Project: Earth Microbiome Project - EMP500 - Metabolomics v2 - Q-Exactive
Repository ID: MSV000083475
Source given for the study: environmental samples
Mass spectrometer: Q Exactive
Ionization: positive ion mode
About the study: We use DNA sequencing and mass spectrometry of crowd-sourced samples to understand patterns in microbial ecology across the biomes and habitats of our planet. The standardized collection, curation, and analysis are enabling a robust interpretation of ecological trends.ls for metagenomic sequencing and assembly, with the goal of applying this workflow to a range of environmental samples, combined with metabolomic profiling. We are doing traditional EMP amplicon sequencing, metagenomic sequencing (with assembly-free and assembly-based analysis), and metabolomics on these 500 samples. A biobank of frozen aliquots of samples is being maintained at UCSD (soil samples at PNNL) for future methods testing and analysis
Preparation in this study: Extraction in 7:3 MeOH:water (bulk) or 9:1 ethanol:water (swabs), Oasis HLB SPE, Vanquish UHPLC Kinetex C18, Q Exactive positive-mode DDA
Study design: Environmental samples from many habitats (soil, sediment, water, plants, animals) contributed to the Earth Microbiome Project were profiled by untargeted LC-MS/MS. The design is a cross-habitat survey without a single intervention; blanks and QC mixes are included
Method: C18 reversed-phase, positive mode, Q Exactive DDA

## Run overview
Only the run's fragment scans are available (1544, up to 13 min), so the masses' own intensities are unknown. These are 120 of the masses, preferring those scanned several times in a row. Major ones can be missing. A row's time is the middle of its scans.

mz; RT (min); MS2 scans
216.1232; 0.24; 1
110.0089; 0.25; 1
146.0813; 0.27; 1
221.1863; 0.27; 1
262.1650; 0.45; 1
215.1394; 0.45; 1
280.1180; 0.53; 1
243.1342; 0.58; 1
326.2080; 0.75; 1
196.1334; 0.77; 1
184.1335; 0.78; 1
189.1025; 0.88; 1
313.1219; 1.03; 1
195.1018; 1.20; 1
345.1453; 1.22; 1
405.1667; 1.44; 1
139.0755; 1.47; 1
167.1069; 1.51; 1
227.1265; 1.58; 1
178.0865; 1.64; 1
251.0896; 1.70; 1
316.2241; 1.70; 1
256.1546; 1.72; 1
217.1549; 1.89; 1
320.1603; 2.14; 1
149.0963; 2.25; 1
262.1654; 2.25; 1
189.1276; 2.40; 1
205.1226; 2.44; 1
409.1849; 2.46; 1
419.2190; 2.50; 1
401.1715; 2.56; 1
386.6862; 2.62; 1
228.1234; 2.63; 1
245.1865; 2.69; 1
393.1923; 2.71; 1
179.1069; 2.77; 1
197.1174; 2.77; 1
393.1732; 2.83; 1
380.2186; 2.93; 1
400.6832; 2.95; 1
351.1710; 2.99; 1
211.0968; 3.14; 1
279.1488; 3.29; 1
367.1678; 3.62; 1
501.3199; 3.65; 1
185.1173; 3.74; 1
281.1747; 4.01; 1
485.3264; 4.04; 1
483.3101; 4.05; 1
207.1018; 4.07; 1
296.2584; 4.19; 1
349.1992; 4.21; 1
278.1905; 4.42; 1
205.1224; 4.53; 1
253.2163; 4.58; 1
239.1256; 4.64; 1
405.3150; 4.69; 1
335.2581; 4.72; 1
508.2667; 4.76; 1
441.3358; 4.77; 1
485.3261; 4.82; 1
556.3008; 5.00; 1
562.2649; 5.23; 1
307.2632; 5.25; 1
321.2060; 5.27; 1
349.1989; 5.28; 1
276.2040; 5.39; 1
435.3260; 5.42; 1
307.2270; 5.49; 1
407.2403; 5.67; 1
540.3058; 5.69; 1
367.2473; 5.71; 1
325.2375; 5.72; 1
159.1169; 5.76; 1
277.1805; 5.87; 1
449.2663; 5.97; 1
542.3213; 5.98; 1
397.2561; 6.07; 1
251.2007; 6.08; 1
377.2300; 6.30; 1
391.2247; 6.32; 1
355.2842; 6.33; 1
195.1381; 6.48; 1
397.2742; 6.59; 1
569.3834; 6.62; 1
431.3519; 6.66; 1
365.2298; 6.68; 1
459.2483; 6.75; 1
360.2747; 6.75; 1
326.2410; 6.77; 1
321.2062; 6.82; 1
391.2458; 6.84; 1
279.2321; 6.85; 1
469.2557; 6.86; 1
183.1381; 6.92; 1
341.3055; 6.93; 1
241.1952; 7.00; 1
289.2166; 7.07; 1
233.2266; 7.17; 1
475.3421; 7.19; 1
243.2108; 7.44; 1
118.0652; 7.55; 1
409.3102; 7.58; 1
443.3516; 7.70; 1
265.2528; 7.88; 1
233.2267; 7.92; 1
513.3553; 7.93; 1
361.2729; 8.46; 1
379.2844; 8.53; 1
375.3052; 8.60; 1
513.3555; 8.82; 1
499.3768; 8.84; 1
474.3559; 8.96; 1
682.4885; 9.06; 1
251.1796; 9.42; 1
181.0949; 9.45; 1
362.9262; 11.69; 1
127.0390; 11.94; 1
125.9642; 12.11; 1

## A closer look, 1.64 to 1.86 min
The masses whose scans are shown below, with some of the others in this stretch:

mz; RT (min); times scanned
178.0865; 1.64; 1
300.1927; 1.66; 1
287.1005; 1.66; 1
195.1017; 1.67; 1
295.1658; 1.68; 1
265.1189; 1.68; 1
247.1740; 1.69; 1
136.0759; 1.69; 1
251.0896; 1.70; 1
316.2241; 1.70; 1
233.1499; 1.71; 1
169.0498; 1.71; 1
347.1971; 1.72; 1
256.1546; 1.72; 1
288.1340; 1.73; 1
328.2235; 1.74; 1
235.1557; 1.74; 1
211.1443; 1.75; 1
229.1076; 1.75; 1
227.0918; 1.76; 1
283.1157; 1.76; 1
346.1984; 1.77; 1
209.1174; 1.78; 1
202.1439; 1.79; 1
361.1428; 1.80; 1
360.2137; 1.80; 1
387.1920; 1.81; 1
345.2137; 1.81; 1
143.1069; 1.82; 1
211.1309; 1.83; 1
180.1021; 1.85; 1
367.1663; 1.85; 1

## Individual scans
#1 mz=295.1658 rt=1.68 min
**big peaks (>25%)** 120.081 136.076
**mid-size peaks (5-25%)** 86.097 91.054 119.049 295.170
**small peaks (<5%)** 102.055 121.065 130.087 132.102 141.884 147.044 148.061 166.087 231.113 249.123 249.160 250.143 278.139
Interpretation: [M+H]+ of H-Tyr-Leu-OH (C15H22N2O4); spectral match. CC(C)CC(NC(=O)C(N)Cc1ccc(O)cc1)C(=O)O Stereochemistry is not determined. (Organic acids and derivatives > Carboxylic acids and derivatives).
Peaks: 278.139 C15H20NO4+ (NH3 lost) | 250.143 C14H20NO3+ (CH3NO lost) | 249.160 C14H21N2O2+ (CH2O2 lost) | 166.087 C9H12NO2+ (C6H11NO2 lost) | 136.076 C8H10NO+ (C7H13NO3 lost) | 132.102 C6H14NO2+ (C9H9NO2 lost) | 130.087 C6H12NO2+ (C9H11NO2 lost) | 121.065 C8H9O+ (C7H14N2O3 lost) | 120.081 C8H10N+ (C7H13NO4 lost) | 119.049 C8H7O+ (C7H16N2O3 lost) | 91.054 C7H7+ | 86.097 C5H12N+

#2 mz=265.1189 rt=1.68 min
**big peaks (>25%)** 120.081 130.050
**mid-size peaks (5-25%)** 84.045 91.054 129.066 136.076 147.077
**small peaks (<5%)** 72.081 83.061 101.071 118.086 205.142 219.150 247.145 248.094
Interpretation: Likely Phenylacetylglutamine, NC(=O)CCC(NC(=O)Cc1ccccc1)C(=O)O (C13H16N2O4, [M+H]+). (p = 0.83). Class: Carboxylic acids and derivatives.
Peaks: 147.077 C5H11N2O3+ (piece *NC(CCC(N)=O)C(=O)O) | 136.076 C8H10NO+ (piece *NC(=O)Cc1ccccc1) | 130.050 C5H8NO3+ (piece *C(CCC(N)=O)C(=O)O) | 129.066 C5H9N2O2+ (C8H8O2 lost) | 120.081 C8H10N+ (C5H7NO4 lost) | 91.054 C7H7+ benzyl/tropylium | 84.045 C4H6NO+ (C9H11NO3 lost)
Chance of each structure for C13H16N2O4 [M+H]+: Phenylacetylglutamine, NC(=O)CCC(NC(=O)Cc1ccccc1)C(=O)O (83%) | none of these (17%)

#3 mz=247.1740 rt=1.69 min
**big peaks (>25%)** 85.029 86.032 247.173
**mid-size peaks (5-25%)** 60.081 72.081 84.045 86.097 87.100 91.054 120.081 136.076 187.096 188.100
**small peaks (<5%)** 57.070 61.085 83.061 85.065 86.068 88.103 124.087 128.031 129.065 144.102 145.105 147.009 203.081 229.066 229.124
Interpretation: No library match. No confident formula. Losses from the precursor: C3H9N to 188.100. By mass alone: 60.081 C3H10N+.

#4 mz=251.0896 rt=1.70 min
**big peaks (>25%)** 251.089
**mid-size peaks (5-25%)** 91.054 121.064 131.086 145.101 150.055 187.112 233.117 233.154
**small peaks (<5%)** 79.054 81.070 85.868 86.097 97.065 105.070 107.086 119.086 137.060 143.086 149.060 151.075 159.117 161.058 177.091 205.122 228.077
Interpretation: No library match. No confident formula. By mass alone: 145.101 C11H13+, 143.086 C11H11+, 137.060 C8H9O2+, 121.064 C8H9O+, 119.086 C9H11+, 107.086 C8H11+, 105.070 C8H9+, 97.065 C6H9O+, 91.054 C7H7+, 86.097 C5H12N+, 81.070 C6H9+, 79.054 C6H7+. Often a marker: 91.054 (benzyl or tropylium), 86.097 (leucine or isoleucine immonium); isomers are possible.

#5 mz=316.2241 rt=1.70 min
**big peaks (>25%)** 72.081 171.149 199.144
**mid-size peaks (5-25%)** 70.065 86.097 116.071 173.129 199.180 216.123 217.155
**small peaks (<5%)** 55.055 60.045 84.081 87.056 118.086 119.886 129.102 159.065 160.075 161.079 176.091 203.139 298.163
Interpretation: Likely CC(C)C(N)C(=O)NC(C(=O)NC(C(=O)O)C(C)C)C(C)C or a close isomer (C15H29N3O4, [M+H]+). (p = 0.71). Class: Polypeptides.
Peaks: 217.155 C10H21N2O3+ (C5H9NO lost) | 216.123 C10H18NO4+ (C5H12N2 lost) | 199.180 C11H23N2O+ (C4H7NO3 lost) | 199.144 C10H19N2O2+ (C5H11NO2 lost) | 173.129 C8H17N2O2+ (C7H13NO2 lost) | 171.149 C9H19N2O+ (C6H11NO3 lost) | 116.071 C5H10NO2+ | 86.097 C5H12N+ | 72.081 C4H10N+ | 70.065 C4H8N+

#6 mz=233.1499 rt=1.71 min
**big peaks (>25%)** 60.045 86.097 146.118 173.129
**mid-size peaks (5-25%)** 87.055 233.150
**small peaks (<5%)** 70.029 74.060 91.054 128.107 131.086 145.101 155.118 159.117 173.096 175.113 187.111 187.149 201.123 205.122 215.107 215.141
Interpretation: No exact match. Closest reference: Serylleucine, CC(C)CC(NC(=O)C(N)CO)C(=O)O ([M+H]+ 219.1339), shifted by +14.0157 (+CH2). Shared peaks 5, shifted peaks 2. Formula C10H20N2O4, [M+H]+. Suggests one more CH2 (methylated form or homolog). The scaffold is a hypothesis.
Peaks: 233.150 precursor | 201.123 C9H17N2O3+ (CH4O lost) | 173.129 C8H17N2O2+ (C2H4O2 lost) | 155.118 C8H15N2O+ (C2H6O3 lost) | 146.118 C7H16NO2+ (C3H5NO2 lost) | 87.055 C3H7N2O+ (C7H14O3 lost) | 86.097 C5H12N+ (C5H9NO4 lost) | 74.060 C3H8NO+ (C7H13NO3 lost) | 60.045 C2H6NO+ (C8H15NO3 lost)

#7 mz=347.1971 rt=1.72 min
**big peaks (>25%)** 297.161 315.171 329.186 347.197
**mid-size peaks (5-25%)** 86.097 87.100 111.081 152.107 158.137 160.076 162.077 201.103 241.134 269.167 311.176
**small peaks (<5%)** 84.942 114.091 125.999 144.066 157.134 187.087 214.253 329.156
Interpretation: Best ion formula, uncertain: C19H27N2O4+. (p = 0.60).
Peaks: 347.197 precursor | 329.186 C19H25N2O3+ (H2O lost) | 315.171 C18H23N2O3+ (CH4O lost) | 311.176 C19H23N2O2+ (2 H2O lost) | 241.134 C15H17N2O+ (C4H10O3 lost) | 201.103 C12H13N2O+ (C7H14O3 lost) | 187.087 C11H11N2O+ (C8H16O3 lost) | 162.077 C6H12NO4+ (C13H15N lost) | 160.076 C10H10NO+ (C9H17NO3 lost) | 157.134 C8H17N2O+ (C11H10O3 lost) | 152.107 C9H14NO+ (C10H13NO3 lost) | 144.066 C6H10NO3+ | 114.091 C6H12NO+ | 111.081 C7H11O+ | 86.097 C5H12N+

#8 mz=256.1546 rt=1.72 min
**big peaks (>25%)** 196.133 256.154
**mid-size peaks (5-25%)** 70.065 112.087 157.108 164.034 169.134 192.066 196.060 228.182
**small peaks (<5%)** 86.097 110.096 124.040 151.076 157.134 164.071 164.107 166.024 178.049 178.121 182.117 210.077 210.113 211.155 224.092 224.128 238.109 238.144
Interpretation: Best ion formula, uncertain: C13H22NO4+. (p = 0.76).
Peaks: 256.154 precursor | 224.128 C12H18NO3+ (CH4O lost) | 196.133 C11H18NO2+ (C2H4O2 lost) | 70.065 C4H8N+ (C9H14O4 lost)

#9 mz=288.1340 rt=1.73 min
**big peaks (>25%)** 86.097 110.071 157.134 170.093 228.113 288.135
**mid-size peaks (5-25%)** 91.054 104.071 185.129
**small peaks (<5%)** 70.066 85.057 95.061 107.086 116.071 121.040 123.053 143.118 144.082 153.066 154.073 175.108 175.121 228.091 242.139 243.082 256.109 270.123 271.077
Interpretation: Composition C15H18N3O3+; not identified further. (p = 0.98).
Peaks: 288.135 precursor | 228.113 C13H14N3O+ (C2H4O2 lost) | 170.093 C7H12N3O2+ (C8H6O lost) | 110.071 C5H8N3+ (C10H10O3 lost) | 104.071 C4H10NO2+ (C11H8N2O lost) | 91.054 C7H7+ (C8H11N3O3 lost) | 86.097 C5H12N+

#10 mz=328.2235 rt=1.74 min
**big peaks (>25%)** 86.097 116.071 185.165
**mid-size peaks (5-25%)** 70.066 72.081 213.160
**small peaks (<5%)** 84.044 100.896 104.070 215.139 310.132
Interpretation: Likely formula C16H29N3O4 ([M+H]+, ion C16H30N3O4+). (p = 0.99). Class: Carboxylic acids and derivatives.
Peaks: 213.160 C11H21N2O2+ (C5H9NO2 lost) | 185.165 C10H21N2O+ (C6H9NO3 lost) | 116.071 C5H10NO2+ | 86.097 C5H12N+ | 72.081 C4H10N+ | 70.066 C4H8N+
Chance of each structure for C16H29N3O4 [M+H]+: Ile-Val-Pro, CCC(C)C(N)C(=O)NC(C(=O)N1CCCC1C(=O)O)C(C)C (10%) | Val-Ile-Pro, CCC(C)C(NC(=O)C(N)C(C)C)C(=O)N1CCCC1C(=O)O (8%) | Leu-Val-Pro, CC(C)CC(N)C(=O)NC(C(=O)N1CCCC1C(=O)O)C(C)C (6%) | Val-Leu-Pro, CC(C)CC(NC(=O)C(N)C(C)C)C(=O)N1CCCC1C(=O)O (4%) | none of these (72%)

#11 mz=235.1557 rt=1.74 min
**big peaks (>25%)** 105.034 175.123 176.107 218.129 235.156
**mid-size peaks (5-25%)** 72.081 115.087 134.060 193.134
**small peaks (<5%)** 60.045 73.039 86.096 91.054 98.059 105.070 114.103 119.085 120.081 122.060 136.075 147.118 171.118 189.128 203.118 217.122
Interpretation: Composition C12H19N4O+; not identified further. (p = 1.00). Class: Benzene and substituted derivatives.
Peaks: 235.156 precursor | 218.129 C12H16N3O+ (NH3 lost) | 193.134 C11H17N2O+ (CH2N2 lost) | 176.107 C11H14NO+ (CH5N3 lost) | 175.123 C11H15N2+ (CH4N2O lost) | 134.060 C8H8NO+ (C4H11N3 lost) | 115.087 C5H11N2O+ (C7H8N2 lost) | 105.034 C7H5O+ (C5H14N4 lost) | 72.081 C4H10N+ (C8H9N3O lost)

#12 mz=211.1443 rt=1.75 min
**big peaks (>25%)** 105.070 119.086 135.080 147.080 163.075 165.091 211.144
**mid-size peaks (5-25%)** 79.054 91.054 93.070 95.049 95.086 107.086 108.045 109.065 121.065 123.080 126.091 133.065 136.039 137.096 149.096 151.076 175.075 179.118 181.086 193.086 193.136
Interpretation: Best ion formula, uncertain: C11H19N2O2+. (p = 0.53).
Peaks: 211.144 precursor | 179.118 C10H15N2O+ (CH4O lost) | 165.091 C10H13O2+ (CH6N2 lost) | 151.076 C9H11O2+ (C2H8N2 lost) | 149.096 C10H13O+ (CH6N2O lost) | 147.080 C10H11O+ | 137.096 C9H13O+ (C2H6N2O lost) | 135.080 C9H11O+ (C2H8N2O lost) | 133.065 C9H9O+ | 126.091 C7H12NO+ (C4H7NO lost) | 123.080 C8H11O+ (C3H8N2O lost) | 121.065 C8H9O+ (C3H10N2O lost) | 119.086 C9H11+ (C2H8N2O2 lost) | 109.065 C7H9O+ (C4H10N2O lost) | 108.045 C6H6NO+ (C5H13NO lost) | 107.086 C8H11+ (C3H8N2O2 lost) | 105.070 C8H9+ (C3H10N2O2 lost) | 95.086 C7H11+ (C4H8N2O2 lost) | 95.049 C6H7O+ (C5H12N2O lost) | 93.070 C7H9+ (C4H10N2O2 lost) | 91.054 C7H7+ (C4H12N2O2 lost) | 79.054 C6H7+ (C5H12N2O2 lost)

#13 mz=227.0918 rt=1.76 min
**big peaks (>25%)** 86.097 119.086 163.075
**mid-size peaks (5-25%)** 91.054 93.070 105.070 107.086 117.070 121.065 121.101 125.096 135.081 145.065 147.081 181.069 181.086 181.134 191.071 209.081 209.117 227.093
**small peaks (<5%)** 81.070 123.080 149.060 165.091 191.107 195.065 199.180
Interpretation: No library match. No confident formula. Losses from the precursor: H2O to 209.081, 2 H2O to 191.071, CH2O2 + H2O to 163.075. By mass alone: 135.081 C9H11O+, 125.096 C8H13O+, 121.065 C8H9O+, 119.086 C9H11+, 117.070 C9H9+, 107.086 C8H11+, 105.070 C8H9+, 93.070 C7H9+, 91.054 C7H7+.

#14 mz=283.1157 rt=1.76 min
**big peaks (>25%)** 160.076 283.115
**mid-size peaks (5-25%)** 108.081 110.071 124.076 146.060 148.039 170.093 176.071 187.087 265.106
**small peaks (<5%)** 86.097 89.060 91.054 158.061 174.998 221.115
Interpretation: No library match. No confident formula. Losses from the precursor: H2O to 265.106. By mass alone: 170.093 C7H12N3O2+, 124.076 C7H10NO+, 110.071 C5H8N3+, 108.081 C7H10N+, 91.054 C7H7+, 89.060 C4H9O2+, 86.097 C5H12N+. Often a marker: 110.071 (histidine immonium), 89.060 (polyethylene glycol unit); isomers are possible.

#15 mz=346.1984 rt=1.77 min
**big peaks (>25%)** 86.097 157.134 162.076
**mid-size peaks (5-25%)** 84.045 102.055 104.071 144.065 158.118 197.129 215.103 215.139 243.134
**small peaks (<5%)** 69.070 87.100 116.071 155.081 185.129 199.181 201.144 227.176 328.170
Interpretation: Likely formula C15H27N3O6 ([M+H]+, ion C15H28N3O6+). (p = 0.94).
Peaks: 243.134 C11H19N2O4+ (C4H9NO2 lost) | 215.139 C10H19N2O3+ (C5H9NO3 lost) | 215.103 C9H15N2O4+ (C6H13NO2 lost) | 199.181 C11H23N2O+ (C4H5NO5 lost) | 197.129 C10H17N2O2+ (C5H11NO4 lost) | 162.076 C6H12NO4+ (C9H16N2O2 lost) | 158.118 C8H16NO2+ (C7H12N2O4 lost) | 157.134 C8H17N2O+ (C7H11NO5 lost) | 155.081 C7H11N2O2+ (C8H17NO4 lost) | 144.065 C6H10NO3+ | 116.071 C5H10NO2+ | 104.071 C4H10NO2+ | 102.055 C4H8NO2+ | 86.097 C5H12N+ | 84.045 C4H6NO+

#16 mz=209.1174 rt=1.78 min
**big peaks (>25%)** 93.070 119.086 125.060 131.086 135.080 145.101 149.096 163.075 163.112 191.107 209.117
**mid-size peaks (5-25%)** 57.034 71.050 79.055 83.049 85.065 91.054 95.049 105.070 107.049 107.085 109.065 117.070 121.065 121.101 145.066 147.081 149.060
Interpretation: [M+H-H2O]+ of C12H18O4; a weak lead is 12-hydroxyjasmonic acid, O=C(O)CC1CCC(=O)C1CC=CCCO or something close to it. (p = 0.62).
Peaks: 209.117 precursor | 191.107 C12H15O2+ (H2O lost) | 163.112 C11H15O+ (CH2O2 lost) | 163.075 C10H11O2+ (C2H6O lost) | 149.096 C10H13O+ (C2H4O2 lost) | 149.060 C9H9O2+ (C3H8O lost) | 147.081 C10H11O+ (C2H6O2 lost) | 145.101 C11H13+ (CH2O2 + H2O lost) | 145.066 C10H9O+ | 135.080 C9H11O+ (C3H6O2 lost) | 131.086 C10H11+ (C2H6O3 lost) | 125.060 C7H9O2+ (C5H8O lost) | 121.065 C8H9O+ (C4H8O2 lost) | 119.086 C9H11+ (C3H6O3 lost) | 117.070 C9H9+ (C3H8O3 lost) | 109.065 C7H9O+ (C5H8O2 lost) | 107.085 C8H11+ (C4H6O3 lost) | 107.049 C7H7O+ (C5H10O2 lost) | 105.070 C8H9+ (C4H8O3 lost) | 95.049 C6H7O+ (C6H10O2 lost) | 93.070 C7H9+ (C5H8O3 lost) | 91.054 C7H7+ (C5H10O3 lost) | 85.065 C5H9O+ (C7H8O2 lost) | 83.049 C5H7O+ (C7H10O2 lost) | 79.055 C6H7+ (C6H10O3 lost) | 71.050 C4H7O+ (C8H10O2 lost) | 57.034 C3H5O+ (C9H12O2 lost)
Chance of each structure for C12H18O4 [M+H-H2O]+: 12-hydroxyjasmonic acid, O=C(O)CC1CCC(=O)C1CC=CCCO (11%) | 4'-hydroxyjasmonic acid, CC(O)C=CCC1C(=O)CCC1CC(=O)O (6%) | none of these (83%)

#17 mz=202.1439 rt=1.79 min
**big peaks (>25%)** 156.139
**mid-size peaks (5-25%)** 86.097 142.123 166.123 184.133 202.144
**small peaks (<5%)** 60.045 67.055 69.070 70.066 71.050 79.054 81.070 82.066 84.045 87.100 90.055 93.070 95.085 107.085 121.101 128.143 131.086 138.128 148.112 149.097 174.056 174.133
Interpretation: Composition C10H20NO3+; not identified further. (p = 1.00). Class: Carboxylic acids and derivatives.
Peaks: 202.144 precursor | 184.133 C10H18NO2+ (H2O lost) | 166.123 C10H16NO+ (2 H2O lost) | 156.139 C9H18NO+ (CH2O2 lost) | 142.123 C8H16NO+ (C2H4O2 lost) | 138.128 C9H16N+ (CH2O2 + H2O lost) | 86.097 C5H12N+ (C5H8O3 lost)

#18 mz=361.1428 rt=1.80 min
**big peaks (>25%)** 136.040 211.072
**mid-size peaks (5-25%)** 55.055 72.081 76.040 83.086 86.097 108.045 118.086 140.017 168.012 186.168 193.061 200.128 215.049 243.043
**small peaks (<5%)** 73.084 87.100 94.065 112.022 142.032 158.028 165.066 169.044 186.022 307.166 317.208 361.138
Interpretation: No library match. Formula candidates: C15H25N2O6S+ 0.56. Top candidate: [M+H]+ of C15H24N2O6S. Under C15H25N2O6S+: fragment formulas: 243.043 C9H11N2O4S+, 215.049 C8H11N2O3S+, 211.072 C9H11N2O4+, 200.128 C10H18NO3+, 193.061 C9H9N2O3+, 186.022 C7H8NO3S+, 169.044 C7H9N2OS+, 168.012 C7H6NO2S+, 165.066 C8H9N2O2+, 158.028 C6H8NO2S+, 140.017 C6H6NOS+, 136.040 C7H6NO2+, 118.086 C5H12NO2+, 108.045 C6H6NO+, 86.097 C5H12N+, 83.086 C6H11+, 76.040 C2H6NO2+, 72.081 C4H10N+, 55.055 C4H7+.

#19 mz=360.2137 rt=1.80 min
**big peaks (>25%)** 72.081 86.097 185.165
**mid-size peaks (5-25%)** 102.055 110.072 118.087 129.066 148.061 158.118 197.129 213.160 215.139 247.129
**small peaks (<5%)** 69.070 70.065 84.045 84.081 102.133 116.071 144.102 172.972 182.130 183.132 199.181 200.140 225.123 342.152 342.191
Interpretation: [M+H]+ of C16H29N3O6; a weak lead is Ile-Val-Glu, CCC(C)C(N)C(=O)NC(C(=O)NC(CCC(=O)O)C(=O)O)C(C)C or something close to it. (p = 0.52). Class: Polypeptides.
Peaks: 247.129 C10H19N2O5+ (C6H11NO lost) | 215.139 C10H19N2O3+ (C6H11NO3 lost) | 213.160 C11H21N2O2+ (C5H9NO4 lost) | 197.129 C10H17N2O2+ (C6H13NO4 lost) | 185.165 C10H21N2O+ (C6H9NO5 lost) | 158.118 C8H16NO2+ | 148.061 C5H10NO4+ | 144.102 C7H14NO2+ | 129.066 C5H9N2O2+ | 118.087 C5H12NO2+ | 110.072 C5H8N3+ | 102.055 C4H8NO2+ | 86.097 C5H12N+ | 72.081 C4H10N+
Chance of each structure for C16H29N3O6 [M+H]+: Ile-Val-Glu, CCC(C)C(N)C(=O)NC(C(=O)NC(CCC(=O)O)C(=O)O)C(C)C (34%) | Leu-Val-Glu, CC(C)CC(N)C(=O)NC(C(=O)NC(CCC(=O)O)C(=O)O)C(C)C (6%) | Val-Ile-Glu, CCC(C)C(NC(=O)C(N)C(C)C)C(=O)NC(CCC(=O)O)C(=O)O (4%) | none of these (56%)

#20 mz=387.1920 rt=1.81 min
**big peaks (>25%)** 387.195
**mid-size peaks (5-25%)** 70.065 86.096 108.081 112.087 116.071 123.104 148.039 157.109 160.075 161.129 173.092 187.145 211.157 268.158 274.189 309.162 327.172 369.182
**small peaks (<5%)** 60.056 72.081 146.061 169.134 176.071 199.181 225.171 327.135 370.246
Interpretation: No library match. Formula candidates: C13H33N4O5P2+ 0.27. Losses from the precursor: H2O to 369.182, C2H4O2 to 327.172. By mass alone: 173.092 C7H13N2O3+, 161.129 C7H17N2O2+, 160.075 C10H10NO+, 116.071 C5H10NO2+, 112.087 C5H10N3+, 108.081 C7H10N+, 86.096 C5H12N+, 72.081 C4H10N+, 70.065 C4H8N+. Often a marker: 86.096 (leucine or isoleucine immonium), 70.065 (proline immonium); isomers are possible.

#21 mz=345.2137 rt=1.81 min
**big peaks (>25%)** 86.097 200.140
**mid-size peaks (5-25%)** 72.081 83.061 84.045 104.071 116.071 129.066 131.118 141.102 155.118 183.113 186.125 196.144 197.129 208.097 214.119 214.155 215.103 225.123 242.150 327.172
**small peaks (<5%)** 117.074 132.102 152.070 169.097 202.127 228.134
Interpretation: Likely formula C15H28N4O5 ([M+H]+, ion C15H29N4O5+). (p = 0.94).
Peaks: 242.150 C11H20N3O3+ (C4H9NO2 lost) | 225.123 C11H17N2O3+ (C4H12N2O2 lost) | 215.103 C9H15N2O4+ (C6H14N2O lost) | 214.155 C10H20N3O2+ (C5H9NO3 lost) | 214.119 C9H16N3O3+ (C6H13NO2 lost) | 200.140 C9H18N3O2+ (C6H11NO3 lost) | 197.129 C10H17N2O2+ (C5H12N2O3 lost) | 196.144 C10H18N3O+ (C5H11NO4 lost) | 186.125 C8H16N3O2+ (C7H13NO3 lost) | 183.113 C9H15N2O2+ (C6H14N2O3 lost) | 155.118 C8H15N2O+ (C7H14N2O4 lost) | 141.102 C7H13N2O+ | 131.118 C6H15N2O+ | 129.066 C5H9N2O2+ | 116.071 C5H10NO2+ | 104.071 C4H10NO2+ | 86.097 C5H12N+ | 84.045 C4H6NO+ | 83.061 C4H7N2+ | 72.081 C4H10N+

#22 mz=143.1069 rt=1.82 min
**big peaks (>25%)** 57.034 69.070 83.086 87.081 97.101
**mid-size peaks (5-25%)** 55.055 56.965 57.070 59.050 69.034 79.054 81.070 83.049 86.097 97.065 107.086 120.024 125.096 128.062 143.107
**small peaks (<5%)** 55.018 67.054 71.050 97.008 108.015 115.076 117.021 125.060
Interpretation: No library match. No confident formula. Losses from the precursor: 2 H2O to 107.086, CH2O2 to 97.101, C2H6O to 97.065, C2H4O2 to 83.086. By mass alone: 125.096 C8H13O+, 97.101 C7H13+, 97.065 C6H9O+, 87.081 C5H11O+, 86.097 C5H12N+, 83.086 C6H11+, 83.049 C5H7O+, 81.070 C6H9+, 69.070 C5H9+, 69.034 C4H5O+, 59.050 C3H7O+, 57.070 C4H9+. Often a marker: 86.097 (leucine or isoleucine immonium); isomers are possible.

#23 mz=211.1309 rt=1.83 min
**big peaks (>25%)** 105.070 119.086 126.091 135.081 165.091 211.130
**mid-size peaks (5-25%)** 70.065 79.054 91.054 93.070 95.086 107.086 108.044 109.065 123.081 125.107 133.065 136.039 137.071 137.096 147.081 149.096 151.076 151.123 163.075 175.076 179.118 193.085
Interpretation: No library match. No confident formula. By mass alone: 165.091 C10H13O2+, 151.123 C9H15N2+, 151.076 C9H11O2+, 137.096 C9H13O+, 137.071 C7H9N2O+, 135.081 C9H11O+.

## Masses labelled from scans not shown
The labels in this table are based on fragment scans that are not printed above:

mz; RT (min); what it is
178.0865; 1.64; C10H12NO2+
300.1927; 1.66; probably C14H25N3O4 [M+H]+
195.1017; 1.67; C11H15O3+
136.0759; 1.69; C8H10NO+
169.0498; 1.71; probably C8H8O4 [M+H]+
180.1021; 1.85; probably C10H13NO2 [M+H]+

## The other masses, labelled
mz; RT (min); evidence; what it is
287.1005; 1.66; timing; probably [M+Na]+ of the molecule that gives 265.1189 (likely Phenylacetylglutamine)
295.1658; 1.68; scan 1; putatively H-Tyr-Leu-OH or an isomer, C15H22N2O4 [M+H]+
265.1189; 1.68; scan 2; likely Phenylacetylglutamine, C13H16N2O4 [M+H]+
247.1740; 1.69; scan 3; unknown
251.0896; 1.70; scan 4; unknown
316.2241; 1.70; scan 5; likely CC(C)C(N)C(=O)NC(C(=O)NC(C(=O)O)C(C)C)C(C)C or an isomer, C15H29N3O4 [M+H]+
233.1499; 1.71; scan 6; probably C10H20N2O4 [M+H]+
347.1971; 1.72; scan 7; tentatively C19H27N2O4+
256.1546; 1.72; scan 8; tentatively C13H22NO4+
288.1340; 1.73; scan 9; C15H18N3O3+
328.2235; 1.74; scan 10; probably C16H29N3O4 [M+H]+
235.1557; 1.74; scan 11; C12H19N4O+
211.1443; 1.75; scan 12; tentatively C11H19N2O2+
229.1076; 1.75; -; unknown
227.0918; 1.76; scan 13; unknown
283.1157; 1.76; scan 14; unknown
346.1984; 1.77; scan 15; probably C15H27N3O6 [M+H]+
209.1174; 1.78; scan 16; tentatively 12-hydroxyjasmonic acid or an isomer, C12H18O4 [M+H-H2O]+
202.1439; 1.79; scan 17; C10H20NO3+
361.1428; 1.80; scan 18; unknown
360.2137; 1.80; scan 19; tentatively Ile-Val-Glu or an isomer, C16H29N3O6 [M+H]+
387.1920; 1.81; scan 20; unknown
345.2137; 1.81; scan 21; probably C15H28N4O5 [M+H]+
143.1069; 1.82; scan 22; unknown
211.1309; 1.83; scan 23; unknown
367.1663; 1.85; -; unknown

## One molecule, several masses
- At 1.68 min, 2 masses probably come from one molecule, likely Phenylacetylglutamine (C13H16N2O4): 265.1189 [M+H]+ and 287.1005 [M+Na]+.